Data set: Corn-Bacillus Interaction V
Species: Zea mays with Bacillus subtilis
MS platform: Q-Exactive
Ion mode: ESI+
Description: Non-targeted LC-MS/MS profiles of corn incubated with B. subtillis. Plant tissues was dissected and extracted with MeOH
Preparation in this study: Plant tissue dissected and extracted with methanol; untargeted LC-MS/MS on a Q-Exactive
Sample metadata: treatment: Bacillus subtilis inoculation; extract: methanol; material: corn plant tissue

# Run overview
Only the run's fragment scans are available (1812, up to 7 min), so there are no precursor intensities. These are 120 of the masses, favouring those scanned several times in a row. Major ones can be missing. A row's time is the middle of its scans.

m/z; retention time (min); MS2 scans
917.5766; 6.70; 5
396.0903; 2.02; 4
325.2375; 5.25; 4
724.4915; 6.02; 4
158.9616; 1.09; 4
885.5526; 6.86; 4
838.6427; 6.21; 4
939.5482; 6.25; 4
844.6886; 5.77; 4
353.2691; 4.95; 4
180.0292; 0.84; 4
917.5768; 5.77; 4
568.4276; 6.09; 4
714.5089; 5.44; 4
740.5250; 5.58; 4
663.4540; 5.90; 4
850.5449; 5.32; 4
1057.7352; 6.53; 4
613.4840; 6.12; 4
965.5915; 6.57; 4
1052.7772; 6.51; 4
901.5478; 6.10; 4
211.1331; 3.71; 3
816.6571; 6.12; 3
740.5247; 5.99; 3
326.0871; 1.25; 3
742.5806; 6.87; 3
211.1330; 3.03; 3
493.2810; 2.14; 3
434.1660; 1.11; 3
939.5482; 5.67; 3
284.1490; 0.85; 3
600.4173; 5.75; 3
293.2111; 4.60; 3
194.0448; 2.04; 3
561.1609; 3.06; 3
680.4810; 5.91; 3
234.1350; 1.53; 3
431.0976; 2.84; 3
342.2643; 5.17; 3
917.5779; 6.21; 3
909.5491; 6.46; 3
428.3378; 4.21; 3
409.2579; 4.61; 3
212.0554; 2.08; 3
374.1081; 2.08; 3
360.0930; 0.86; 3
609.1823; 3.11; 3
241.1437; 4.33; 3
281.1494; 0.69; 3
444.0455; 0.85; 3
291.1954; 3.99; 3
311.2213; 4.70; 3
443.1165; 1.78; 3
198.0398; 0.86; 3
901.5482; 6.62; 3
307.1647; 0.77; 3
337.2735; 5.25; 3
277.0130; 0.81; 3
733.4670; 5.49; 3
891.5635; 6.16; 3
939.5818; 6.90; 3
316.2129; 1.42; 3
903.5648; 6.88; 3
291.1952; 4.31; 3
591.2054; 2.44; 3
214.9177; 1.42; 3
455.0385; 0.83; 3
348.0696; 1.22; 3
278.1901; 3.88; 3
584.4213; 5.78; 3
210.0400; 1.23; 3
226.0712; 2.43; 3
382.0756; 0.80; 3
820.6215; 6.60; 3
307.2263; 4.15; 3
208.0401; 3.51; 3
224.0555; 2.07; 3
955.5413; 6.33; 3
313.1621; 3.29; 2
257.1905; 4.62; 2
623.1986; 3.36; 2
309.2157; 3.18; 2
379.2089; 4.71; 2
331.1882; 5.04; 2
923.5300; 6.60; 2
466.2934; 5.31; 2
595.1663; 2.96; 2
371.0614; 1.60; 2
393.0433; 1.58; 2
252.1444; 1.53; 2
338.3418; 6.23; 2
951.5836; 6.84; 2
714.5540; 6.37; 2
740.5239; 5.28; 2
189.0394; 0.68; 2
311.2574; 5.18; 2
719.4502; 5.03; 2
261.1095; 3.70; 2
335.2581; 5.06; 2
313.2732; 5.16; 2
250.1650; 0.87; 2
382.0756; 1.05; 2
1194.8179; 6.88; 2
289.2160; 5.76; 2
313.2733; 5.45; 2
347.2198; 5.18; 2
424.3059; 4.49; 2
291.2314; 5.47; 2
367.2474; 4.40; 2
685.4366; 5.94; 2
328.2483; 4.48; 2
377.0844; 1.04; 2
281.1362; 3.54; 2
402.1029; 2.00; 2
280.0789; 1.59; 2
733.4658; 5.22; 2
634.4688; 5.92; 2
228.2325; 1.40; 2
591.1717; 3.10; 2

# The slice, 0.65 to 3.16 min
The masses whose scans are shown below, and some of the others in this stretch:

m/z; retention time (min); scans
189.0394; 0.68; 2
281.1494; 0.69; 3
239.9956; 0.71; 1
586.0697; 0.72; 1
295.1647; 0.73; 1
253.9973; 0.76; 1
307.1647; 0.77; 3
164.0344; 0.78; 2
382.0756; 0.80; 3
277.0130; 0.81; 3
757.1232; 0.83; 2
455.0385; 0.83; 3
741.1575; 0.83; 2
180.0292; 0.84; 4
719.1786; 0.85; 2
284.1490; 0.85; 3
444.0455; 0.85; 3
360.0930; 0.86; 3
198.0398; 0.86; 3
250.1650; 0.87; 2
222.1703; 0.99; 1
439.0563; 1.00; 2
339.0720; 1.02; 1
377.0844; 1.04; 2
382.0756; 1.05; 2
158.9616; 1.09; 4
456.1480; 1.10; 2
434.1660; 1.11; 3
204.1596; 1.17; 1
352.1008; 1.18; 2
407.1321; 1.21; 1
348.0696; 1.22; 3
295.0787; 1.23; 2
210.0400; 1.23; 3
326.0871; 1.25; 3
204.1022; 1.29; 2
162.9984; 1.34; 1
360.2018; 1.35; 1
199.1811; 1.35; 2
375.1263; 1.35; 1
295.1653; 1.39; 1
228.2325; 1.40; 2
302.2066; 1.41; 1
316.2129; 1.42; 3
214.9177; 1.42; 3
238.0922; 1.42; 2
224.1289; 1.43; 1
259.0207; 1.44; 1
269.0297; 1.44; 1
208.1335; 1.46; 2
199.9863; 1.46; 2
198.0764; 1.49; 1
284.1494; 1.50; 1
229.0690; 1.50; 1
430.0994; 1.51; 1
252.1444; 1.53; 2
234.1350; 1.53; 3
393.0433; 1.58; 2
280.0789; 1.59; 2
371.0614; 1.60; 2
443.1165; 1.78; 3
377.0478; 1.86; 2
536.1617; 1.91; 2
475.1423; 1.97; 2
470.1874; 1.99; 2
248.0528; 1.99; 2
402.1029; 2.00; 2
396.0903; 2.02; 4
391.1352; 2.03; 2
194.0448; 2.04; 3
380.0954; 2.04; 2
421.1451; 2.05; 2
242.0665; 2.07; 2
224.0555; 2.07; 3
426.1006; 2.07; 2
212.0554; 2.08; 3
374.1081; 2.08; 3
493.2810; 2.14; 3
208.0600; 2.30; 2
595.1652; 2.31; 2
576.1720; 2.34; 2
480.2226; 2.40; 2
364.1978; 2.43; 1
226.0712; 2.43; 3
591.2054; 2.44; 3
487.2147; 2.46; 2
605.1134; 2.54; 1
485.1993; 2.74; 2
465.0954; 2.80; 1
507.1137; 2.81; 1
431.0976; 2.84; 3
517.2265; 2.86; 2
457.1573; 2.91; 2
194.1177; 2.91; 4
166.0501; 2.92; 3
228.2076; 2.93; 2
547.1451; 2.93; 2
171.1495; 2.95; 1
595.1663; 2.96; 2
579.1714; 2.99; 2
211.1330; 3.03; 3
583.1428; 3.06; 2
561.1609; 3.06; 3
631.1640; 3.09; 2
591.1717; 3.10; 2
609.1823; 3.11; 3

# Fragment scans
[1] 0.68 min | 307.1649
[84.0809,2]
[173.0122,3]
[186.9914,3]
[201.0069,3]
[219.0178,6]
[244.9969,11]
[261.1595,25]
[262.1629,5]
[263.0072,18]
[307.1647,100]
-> Probably not a sample metabolite as such: calcium adduct ion, CaC10H27N4O4+.

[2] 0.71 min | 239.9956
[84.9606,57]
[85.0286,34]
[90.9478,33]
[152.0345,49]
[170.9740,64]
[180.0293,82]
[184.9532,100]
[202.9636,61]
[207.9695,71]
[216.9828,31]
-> Reads as inorganic or metal-containing ion. This scan alone may not settle the call.

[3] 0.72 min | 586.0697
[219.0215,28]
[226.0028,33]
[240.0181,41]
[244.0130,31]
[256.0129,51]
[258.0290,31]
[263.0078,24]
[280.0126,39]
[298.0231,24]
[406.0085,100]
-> Ranked ion formulas (unconfirmed): C17H27NNaO16P2+ 0.10. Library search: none.

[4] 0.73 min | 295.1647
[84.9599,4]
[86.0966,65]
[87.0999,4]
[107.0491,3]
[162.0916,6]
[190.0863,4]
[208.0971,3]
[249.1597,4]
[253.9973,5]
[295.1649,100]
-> Assigned product ions: 249.1597 C14H21N2O2+, 208.0971 C11H14NO3+, 190.0863 C11H12NO2+, 162.0916 C10H12NO+, 107.0491 C7H7O+, 86.0966 C5H12N+. Best ion formula, uncertain: C15H23N2O4+. Class: Carboxylic acids and derivatives.
Chance of each structure for C15H22N2O4 [M+H]+: H-Leu-Tyr-OH, CC(C)CC(N)C(=O)NC(Cc1ccc(O)cc1)C(=O)O, p=0.15; Ile-Tyr, CCC(C)C(N)C(=O)NC(Cc1ccc(O)cc1)C(=O)O, p=0.05; not listed, p=0.80

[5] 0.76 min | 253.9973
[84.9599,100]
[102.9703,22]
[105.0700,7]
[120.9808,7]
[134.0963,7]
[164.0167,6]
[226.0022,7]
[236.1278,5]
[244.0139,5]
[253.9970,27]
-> Reads as metal adduct ion. This scan alone may not settle the call.

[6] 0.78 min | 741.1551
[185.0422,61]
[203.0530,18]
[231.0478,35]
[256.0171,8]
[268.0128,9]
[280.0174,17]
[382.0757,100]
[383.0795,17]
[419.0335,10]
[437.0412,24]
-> Ranked ion formulas (unconfirmed): C41H29N2O10S+ 0.10. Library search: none.

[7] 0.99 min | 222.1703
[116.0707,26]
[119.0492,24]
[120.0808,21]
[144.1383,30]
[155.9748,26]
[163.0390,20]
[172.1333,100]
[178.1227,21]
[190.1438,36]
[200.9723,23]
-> Mass differences fit CH4O to 190.1438. Best ion formula, uncertain: C10H24NO4+. This ion alone may not settle the call.

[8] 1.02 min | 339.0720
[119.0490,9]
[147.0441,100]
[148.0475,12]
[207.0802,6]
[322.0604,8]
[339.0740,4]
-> C15H15O9+; most likely C15H14O9 as [M+H]+. No structure assigned.
Chance of each structure: 2-O-acetyl-trans-coutaric acid, CC(=O)OC(C(=O)O)C(OC(=O)C=Cc1ccc(O)cc1)C(=O)O as [M+H]+, p=0.08; Coumaroyl + C6H9O8, O=C(C=Cc1ccc(O)cc1)OC(C(=O)O)C(O)C(O)C(O)C(=O)O as [M+H-H2O]+, p=0.04; not listed, p=0.88

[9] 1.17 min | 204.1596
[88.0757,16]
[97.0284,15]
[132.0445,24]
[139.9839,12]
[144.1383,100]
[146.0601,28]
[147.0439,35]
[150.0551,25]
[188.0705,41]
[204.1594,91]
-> Mass differences fit C2H4O2 to 144.1383. C10H22NO3+; most likely C10H21NO3 as [M+H]+. No structure assigned.

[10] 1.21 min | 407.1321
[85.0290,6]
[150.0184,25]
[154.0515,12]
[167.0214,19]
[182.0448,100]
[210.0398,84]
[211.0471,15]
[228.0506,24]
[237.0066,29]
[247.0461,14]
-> Fragment formulas: 247.0461 C9H11O8+, 228.0506 C9H10NO6+, 210.0398 C9H8NO5+, 182.0448 C8H8NO4+, 150.0184 C7H4NO3+, 85.0290 C4H5O2+. C15H23N2O11+; most likely C15H19NO11 as [M+NH4]+. No structure assigned.
Chance of each structure for C15H19NO11 [M+NH4]+: COc1c(O)ccc2c1OC(OC1OC(CO)C(O)C(O)C1O)C(=O)N2O, p=0.45; not listed, p=0.55

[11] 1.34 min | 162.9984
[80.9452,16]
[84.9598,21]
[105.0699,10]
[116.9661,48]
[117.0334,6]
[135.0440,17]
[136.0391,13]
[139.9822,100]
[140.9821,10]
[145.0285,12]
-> Reads as inorganic or metal-containing ion.

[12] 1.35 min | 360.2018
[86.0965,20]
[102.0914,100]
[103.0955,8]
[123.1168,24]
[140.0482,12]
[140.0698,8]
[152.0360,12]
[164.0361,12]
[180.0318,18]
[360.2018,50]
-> C17H30NO7+; most likely C17H29NO7 as [M+H]+. No structure assigned. This scan alone may not settle the call.
Chance of each structure for C17H29NO7 [M+H]+: CC1(C)CC(OC(=O)CC(CC(=O)O)C(=O)O)CC(C)(C)N1CCO (in silico), p=0.11; not listed, p=0.89

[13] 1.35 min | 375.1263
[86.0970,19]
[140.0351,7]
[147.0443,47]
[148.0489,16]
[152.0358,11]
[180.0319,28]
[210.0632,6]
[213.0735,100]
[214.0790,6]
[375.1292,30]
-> Mass differences fit C6H10O5 to 213.0735. By mass alone: 140.0351 C6H6NO3+, 86.0970 C5H12N+. No formula scored well. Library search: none.

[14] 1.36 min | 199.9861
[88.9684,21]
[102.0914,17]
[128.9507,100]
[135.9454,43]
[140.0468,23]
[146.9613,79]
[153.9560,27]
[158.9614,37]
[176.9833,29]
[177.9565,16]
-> Reads as inorganic or metal-containing ion.

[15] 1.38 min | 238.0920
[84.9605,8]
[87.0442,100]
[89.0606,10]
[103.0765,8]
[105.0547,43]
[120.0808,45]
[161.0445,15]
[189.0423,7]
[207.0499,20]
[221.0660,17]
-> Mass differences fit NH3 to 221.0660, CH5N to 207.0499. C8H16NO7+; most likely C8H12O7 as [M+NH4]+. No structure assigned.

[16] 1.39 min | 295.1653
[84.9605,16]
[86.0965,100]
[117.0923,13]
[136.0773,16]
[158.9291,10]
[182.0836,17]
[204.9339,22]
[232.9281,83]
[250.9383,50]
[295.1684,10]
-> Composition C15H23N2O4+; not identified further. This scan alone may not settle the call. Much of the strong signal is not assigned to this ion.

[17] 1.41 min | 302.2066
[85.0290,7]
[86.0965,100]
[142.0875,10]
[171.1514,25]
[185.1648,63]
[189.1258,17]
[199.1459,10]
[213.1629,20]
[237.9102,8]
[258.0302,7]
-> C14H28N3O4+; most likely C14H27N3O4 as [M+H]+. No structure assigned. This scan alone may not settle the call.

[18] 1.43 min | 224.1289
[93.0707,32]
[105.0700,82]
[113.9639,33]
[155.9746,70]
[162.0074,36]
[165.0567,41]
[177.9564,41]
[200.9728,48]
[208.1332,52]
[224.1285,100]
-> Best ion formula, uncertain: C12H18NO3+. Much of the strong signal is not assigned to this ion.

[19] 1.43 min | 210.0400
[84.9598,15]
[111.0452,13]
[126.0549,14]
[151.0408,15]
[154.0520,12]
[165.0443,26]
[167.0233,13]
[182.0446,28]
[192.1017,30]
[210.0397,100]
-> Mass differences fit CO to 182.0446. Composition C9H8NO5+; not identified further. This scan alone may not settle the call.

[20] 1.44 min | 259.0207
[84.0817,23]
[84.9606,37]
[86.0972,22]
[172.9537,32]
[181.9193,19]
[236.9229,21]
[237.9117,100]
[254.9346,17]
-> Comes out with scan 15, and together they fit one molecule, C8H12O7, as [M+NH4]+ there and [M+K]+ here. Without that clue: Reads as inorganic or metal-containing ion.

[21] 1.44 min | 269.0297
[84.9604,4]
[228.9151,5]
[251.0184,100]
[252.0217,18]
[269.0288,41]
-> Mass differences fit H2O to 251.0184. Ranked ion formulas (unconfirmed): C11H9O8+ 0.84. The first would be C11H8O8 as [M+H]+. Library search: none.

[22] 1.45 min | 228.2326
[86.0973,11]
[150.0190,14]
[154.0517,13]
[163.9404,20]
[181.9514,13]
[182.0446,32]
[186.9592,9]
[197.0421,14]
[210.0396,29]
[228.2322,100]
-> Best ion formula, uncertain: C14H30NO+. This scan alone may not settle the call. Much of the strong signal is not assigned to this ion.

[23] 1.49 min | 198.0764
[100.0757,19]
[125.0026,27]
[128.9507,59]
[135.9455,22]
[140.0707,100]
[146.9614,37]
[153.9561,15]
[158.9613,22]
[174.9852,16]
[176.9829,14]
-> Best ion formula, uncertain: C9H12NO4+. This scan alone may not settle the call. Much of the strong signal is not assigned to this ion.

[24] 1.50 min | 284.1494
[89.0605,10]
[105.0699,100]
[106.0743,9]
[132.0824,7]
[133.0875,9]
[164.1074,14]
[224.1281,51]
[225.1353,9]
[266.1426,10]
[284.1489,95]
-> Mass differences fit C2H4O2 to 224.1281. Best ion formula, uncertain: C14H22NO5+.

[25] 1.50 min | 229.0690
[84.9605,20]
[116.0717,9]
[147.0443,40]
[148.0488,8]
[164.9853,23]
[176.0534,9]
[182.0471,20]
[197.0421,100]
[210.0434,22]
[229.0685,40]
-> Mass differences fit CH4O to 197.0421. Best ion formula, uncertain: C8H14NaO6+. This spectrum alone may not be enough to confirm it.

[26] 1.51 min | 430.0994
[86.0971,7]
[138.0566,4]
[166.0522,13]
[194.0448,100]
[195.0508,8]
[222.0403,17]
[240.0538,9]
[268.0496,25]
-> C17H20NO12+; most likely C17H19NO12 as [M+H]+. No structure assigned.

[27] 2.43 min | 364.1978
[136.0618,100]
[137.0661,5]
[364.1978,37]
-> Best ion formula, uncertain: C17H26N5O4+.

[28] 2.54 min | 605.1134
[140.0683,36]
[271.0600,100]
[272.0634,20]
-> C27H25O16+; most likely C27H25O16 as [M]+. No structure assigned.
Chance of each structure: Pelargonidin 3-O-3'',6''-O-dimalonylglucoside, O=C(O)CC(=O)OCC1OC(Oc2cc3c(O)cc(O)cc3[o+]c2-c2ccc(O)cc2)C(O)C(OC(=O)CC(=O)O)C1O as [M]+, p=0.47; Clerodendrin, O=C(O)C1OC(OC2C(Oc3cc(O)c4c(=O)cc(-c5ccc(O)cc5)oc4c3)OC(C(=O)O)C(O)C2O)C(O)C(O)C1O as [M+H-H2O]+, p=0.03; not listed, p=0.50

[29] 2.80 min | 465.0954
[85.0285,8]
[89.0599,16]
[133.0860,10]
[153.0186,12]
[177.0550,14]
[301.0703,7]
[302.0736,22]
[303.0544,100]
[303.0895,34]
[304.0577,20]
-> By mass alone: 133.0860 C6H13O3+, 89.0599 C4H9O2+, 85.0285 C4H5O2+. Ranked ion formulas (unconfirmed): C20H21N2O9S+ 0.12. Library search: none.

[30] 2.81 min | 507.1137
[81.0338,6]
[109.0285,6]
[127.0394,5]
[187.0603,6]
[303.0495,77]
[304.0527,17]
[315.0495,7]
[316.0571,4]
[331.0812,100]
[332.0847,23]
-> Mass differences fit C6H8O6 to 331.0812. Tentatively Quercetin-3-O-glucosyl-6''-acetate, CC(=O)OCC1OC(Oc2c(-c3ccc(O)c(O)c3)oc3cc(O)cc(O)c3c2=O)C(O)C(O)C1O or a related isomer (C23H22O13, [M+H]+). Class: Flavonoids.

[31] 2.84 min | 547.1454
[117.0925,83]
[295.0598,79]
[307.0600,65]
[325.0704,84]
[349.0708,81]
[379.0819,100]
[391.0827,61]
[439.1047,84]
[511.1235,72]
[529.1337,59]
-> Mass differences fit H2O to 529.1337, 2 H2O to 511.1235. C26H27O13+; most likely C26H26O13 as [M+H]+. No structure assigned. Class: Flavonoids.

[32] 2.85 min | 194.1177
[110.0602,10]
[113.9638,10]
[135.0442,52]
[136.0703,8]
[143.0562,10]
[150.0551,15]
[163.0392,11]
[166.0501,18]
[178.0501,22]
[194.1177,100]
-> Mass differences fit C3H9N to 135.0442. Best ion formula, uncertain: C11H16NO2+.

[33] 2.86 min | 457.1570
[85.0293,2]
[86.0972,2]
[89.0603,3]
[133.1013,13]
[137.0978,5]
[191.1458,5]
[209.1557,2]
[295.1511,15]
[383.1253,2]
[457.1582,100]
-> Best ion formula, uncertain: C21H26N2NaO8+. This ion alone may not settle the call.

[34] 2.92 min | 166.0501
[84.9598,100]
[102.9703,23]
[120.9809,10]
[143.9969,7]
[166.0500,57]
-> Probably not a sample metabolite as such: calcium adduct ion, CaC2H12N3O3+.

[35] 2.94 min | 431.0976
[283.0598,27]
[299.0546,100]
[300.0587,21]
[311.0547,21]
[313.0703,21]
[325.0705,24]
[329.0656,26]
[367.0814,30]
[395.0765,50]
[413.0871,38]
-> Mass differences fit H2O to 413.0871, 2 H2O to 395.0765, CH2O2 + H2O to 367.0814, C5H8O4 to 299.0546. Assigned product ions: 413.0871 C21H17O9+, 395.0765 C21H15O8+, 299.0546 C16H11O6+. C21H19O10+; most likely C21H18O10 as [M+H]+. No structure assigned. Class: Flavonoids.
Chance of each structure for C21H18O10 [M+H]+: Derhamnosylmaysin, CC1OC(c2c(O)cc3oc(-c4ccc(O)c(O)c4)cc(=O)c3c2O)C(O)C(O)C1=O, p=0.12; not listed, p=0.88

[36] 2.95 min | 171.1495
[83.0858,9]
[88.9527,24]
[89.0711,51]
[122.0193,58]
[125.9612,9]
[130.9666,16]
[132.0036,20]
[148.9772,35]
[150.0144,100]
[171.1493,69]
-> Best ion formula, uncertain: C9H19N2O+. This spectrum alone may not be enough to confirm it. Much of the strong signal is not assigned to this ion.

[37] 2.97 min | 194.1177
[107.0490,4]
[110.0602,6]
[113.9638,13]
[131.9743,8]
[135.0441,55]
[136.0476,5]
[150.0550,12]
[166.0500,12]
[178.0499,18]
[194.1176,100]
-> Mass differences fit C3H9N to 135.0441. Fragments: 150.0550 C8H8NO2+, 135.0441 C8H7O2+, 110.0602 C6H8NO+, 107.0490 C7H7O+. C11H16NO2+; most likely C11H15NO2 as [M+H]+. No structure assigned.

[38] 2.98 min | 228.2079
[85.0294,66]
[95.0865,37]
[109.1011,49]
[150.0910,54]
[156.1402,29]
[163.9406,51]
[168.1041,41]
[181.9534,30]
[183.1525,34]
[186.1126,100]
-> Best ion formula, uncertain: C12H26N3O+. This scan alone may not settle the call.

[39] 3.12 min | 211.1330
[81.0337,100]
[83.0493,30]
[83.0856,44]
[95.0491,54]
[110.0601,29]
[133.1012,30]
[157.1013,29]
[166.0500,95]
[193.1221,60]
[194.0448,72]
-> Mass differences fit H2O to 193.1221, 3 H2O to 157.1013. [M+H]+ of C12H18O3; best candidate, uncertain: 2-furan-octanoic acid, O=C(O)CCCCCCCc1ccco1.
Chance of each structure for C12H18O3 [M+H]+: 2-furan-octanoic acid, O=C(O)CCCCCCCc1ccco1, p=0.52; not listed, p=0.48

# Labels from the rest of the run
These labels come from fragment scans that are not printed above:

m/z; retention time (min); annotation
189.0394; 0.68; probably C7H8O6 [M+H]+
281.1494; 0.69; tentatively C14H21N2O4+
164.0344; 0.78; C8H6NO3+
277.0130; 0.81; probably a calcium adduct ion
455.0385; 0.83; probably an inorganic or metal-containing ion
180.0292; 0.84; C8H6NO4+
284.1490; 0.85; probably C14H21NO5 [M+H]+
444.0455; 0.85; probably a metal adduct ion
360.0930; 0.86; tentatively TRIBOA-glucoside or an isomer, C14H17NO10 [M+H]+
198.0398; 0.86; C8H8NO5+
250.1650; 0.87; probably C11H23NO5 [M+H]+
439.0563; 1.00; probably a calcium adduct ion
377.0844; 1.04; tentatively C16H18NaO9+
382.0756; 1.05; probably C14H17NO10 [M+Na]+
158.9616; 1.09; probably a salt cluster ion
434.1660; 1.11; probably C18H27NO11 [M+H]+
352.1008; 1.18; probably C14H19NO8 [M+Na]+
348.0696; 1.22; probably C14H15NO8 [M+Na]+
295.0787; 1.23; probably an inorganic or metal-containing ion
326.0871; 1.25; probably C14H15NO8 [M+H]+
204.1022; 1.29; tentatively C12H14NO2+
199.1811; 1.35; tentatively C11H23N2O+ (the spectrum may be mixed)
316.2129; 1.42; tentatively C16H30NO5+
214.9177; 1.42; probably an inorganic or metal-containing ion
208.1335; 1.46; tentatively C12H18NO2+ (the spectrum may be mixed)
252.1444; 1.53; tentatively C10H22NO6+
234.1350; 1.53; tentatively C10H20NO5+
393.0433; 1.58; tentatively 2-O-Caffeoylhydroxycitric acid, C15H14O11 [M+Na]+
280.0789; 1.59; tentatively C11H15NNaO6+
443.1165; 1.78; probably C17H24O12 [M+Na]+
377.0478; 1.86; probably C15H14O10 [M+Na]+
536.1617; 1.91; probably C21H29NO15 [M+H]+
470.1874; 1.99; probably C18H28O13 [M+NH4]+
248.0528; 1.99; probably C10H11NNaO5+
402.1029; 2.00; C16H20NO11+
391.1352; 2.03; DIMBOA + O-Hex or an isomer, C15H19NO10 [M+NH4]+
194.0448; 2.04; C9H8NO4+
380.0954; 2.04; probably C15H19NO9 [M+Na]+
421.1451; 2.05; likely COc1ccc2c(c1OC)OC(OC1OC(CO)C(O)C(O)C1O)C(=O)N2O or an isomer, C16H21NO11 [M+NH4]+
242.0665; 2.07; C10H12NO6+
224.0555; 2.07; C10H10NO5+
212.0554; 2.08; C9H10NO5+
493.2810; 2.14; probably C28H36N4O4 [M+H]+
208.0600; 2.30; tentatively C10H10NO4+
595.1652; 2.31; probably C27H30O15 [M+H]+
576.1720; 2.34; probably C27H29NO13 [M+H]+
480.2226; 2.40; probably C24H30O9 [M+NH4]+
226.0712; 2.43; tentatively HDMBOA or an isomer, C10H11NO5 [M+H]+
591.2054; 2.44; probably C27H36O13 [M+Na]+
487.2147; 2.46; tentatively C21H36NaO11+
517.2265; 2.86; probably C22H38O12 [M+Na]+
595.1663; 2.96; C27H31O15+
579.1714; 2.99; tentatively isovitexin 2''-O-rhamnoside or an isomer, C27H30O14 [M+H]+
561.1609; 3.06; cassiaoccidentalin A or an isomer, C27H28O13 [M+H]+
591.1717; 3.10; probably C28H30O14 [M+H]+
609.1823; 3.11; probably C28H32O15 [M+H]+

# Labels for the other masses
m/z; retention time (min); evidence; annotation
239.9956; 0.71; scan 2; probably an inorganic or metal-containing ion
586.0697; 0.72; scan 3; unknown
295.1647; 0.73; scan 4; tentatively C15H23N2O4+
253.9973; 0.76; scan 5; probably a metal adduct ion
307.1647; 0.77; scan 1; probably a calcium adduct ion
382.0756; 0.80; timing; probably [M+Na]+ of the molecule that gives 360.0930 (tentatively TRIBOA-glucoside or an isomer)
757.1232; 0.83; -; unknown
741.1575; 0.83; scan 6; unknown
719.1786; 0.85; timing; probably [2M+H]+ of the molecule that gives 360.0930 (tentatively TRIBOA-glucoside or an isomer)
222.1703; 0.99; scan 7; tentatively C10H24NO4+
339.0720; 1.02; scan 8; probably C15H14O9 [M+H]+
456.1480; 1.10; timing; probably [M+Na]+ of the molecule that gives 434.1660 (C18H27NO11)
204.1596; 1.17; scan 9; probably C10H21NO3 [M+H]+
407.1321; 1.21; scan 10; probably C15H19NO11 [M+NH4]+
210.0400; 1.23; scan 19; probably C9H8NO5+
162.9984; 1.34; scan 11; probably an inorganic or metal-containing ion
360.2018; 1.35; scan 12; probably C17H29NO7 [M+H]+
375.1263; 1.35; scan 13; unknown
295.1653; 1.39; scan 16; probably C15H23N2O4+ (the spectrum may be mixed)
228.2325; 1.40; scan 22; tentatively C14H30NO+ (the spectrum may be mixed)
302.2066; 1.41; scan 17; probably C14H27N3O4 [M+H]+
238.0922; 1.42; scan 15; probably C8H12O7 [M+NH4]+
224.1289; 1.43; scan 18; tentatively C12H18NO3+ (the spectrum may be mixed)
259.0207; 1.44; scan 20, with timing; probably [M+K]+ of the molecule that gives 238.0922 (C8H12O7)
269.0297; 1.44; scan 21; unknown
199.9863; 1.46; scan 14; probably an inorganic or metal-containing ion
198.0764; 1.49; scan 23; tentatively C9H12NO4+ (the spectrum may be mixed)
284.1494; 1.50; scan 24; tentatively C14H22NO5+
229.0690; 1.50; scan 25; tentatively C8H14NaO6+
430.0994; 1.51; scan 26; probably C17H19NO12 [M+H]+
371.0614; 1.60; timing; probably [M+H]+ of the molecule that gives 393.0433 (tentatively 2-O-Caffeoylhydroxycitric acid)
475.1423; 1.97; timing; probably [M+Na]+ of the molecule that gives 470.1874 (C18H28O13)
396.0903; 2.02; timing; probably [M+Na]+ of the molecule that gives 391.1352 (DIMBOA + O-Hex or an isomer)
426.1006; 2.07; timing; probably [M+Na]+ of the molecule that gives 421.1451 (C16H21NO11)
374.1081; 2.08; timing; probably [M+H]+ of the molecule that gives 391.1352 (DIMBOA + O-Hex or an isomer)
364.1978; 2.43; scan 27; tentatively C17H26N5O4+
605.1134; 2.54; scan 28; probably C27H25O16 [M]+
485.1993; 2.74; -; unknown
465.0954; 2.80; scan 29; unknown
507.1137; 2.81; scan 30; tentatively Quercetin-3-O-glucosyl-6''-acetate or an isomer, C23H22O13 [M+H]+
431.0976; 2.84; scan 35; probably C21H18O10 [M+H]+
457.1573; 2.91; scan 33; tentatively C21H26N2NaO8+
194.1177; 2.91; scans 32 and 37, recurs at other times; probably C11H15NO2 [M+H]+ (perhaps background, or a peak's tail)
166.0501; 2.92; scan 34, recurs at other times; probably a calcium adduct ion (perhaps background, or a peak's tail)
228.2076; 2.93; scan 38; tentatively C12H26N3O+
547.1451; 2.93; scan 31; probably C26H26O13 [M+H]+
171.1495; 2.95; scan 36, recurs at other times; tentatively C9H19N2O+ (the spectrum may be mixed) (perhaps background, or a peak's tail)
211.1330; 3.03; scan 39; tentatively 2-furan-octanoic acid, C12H18O3 [M+H]+
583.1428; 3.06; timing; probably [M+Na]+ of the molecule that gives 561.1609 (cassiaoccidentalin A or an isomer)
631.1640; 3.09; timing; probably [M+Na]+ of the molecule that gives 609.1823 (C28H32O15)

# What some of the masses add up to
- At 0.86 min, 3 masses probably come from one molecule, tentatively TRIBOA-glucoside or an isomer (C14H17NO10): 360.0930 [M+H]+, 382.0756 [M+Na]+ and 719.1786 [2M+H]+.
- At 1.11 min, 2 masses probably come from one molecule, C18H27NO11: 434.1660 [M+H]+ and 456.1480 [M+Na]+.
- At 1.42 min, 2 masses probably come from one molecule, C8H12O7: 238.0922 [M+NH4]+ and 259.0207 [M+K]+.
- At 1.58 min, 2 masses probably come from one molecule, tentatively 2-O-Caffeoylhydroxycitric acid (C15H14O11): 393.0433 [M+Na]+ and 371.0614 [M+H]+.
- At 1.99 min, 2 masses probably come from one molecule, C18H28O13: 470.1874 [M+NH4]+ and 475.1423 [M+Na]+.
- At 2.03 min, 3 masses probably come from one molecule, DIMBOA + O-Hex or an isomer (C15H19NO10): 391.1352 [M+NH4]+, 374.1081 [M+H]+ and 396.0903 [M+Na]+.
- At 2.05 min, 2 masses probably come from one molecule, likely COc1ccc2c(c1OC)OC(OC1OC(CO)C(O)C(O)C1O)C(=O)N2O or an isomer (C16H21NO11): 421.1451 [M+NH4]+ and 426.1006 [M+Na]+.
- At 3.06 min, 2 masses probably come from one molecule, cassiaoccidentalin A or an isomer (C27H28O13): 561.1609 [M+H]+ and 583.1428 [M+Na]+.
- At 3.11 min, 2 masses probably come from one molecule, C28H32O15: 609.1823 [M+H]+ and 631.1640 [M+Na]+.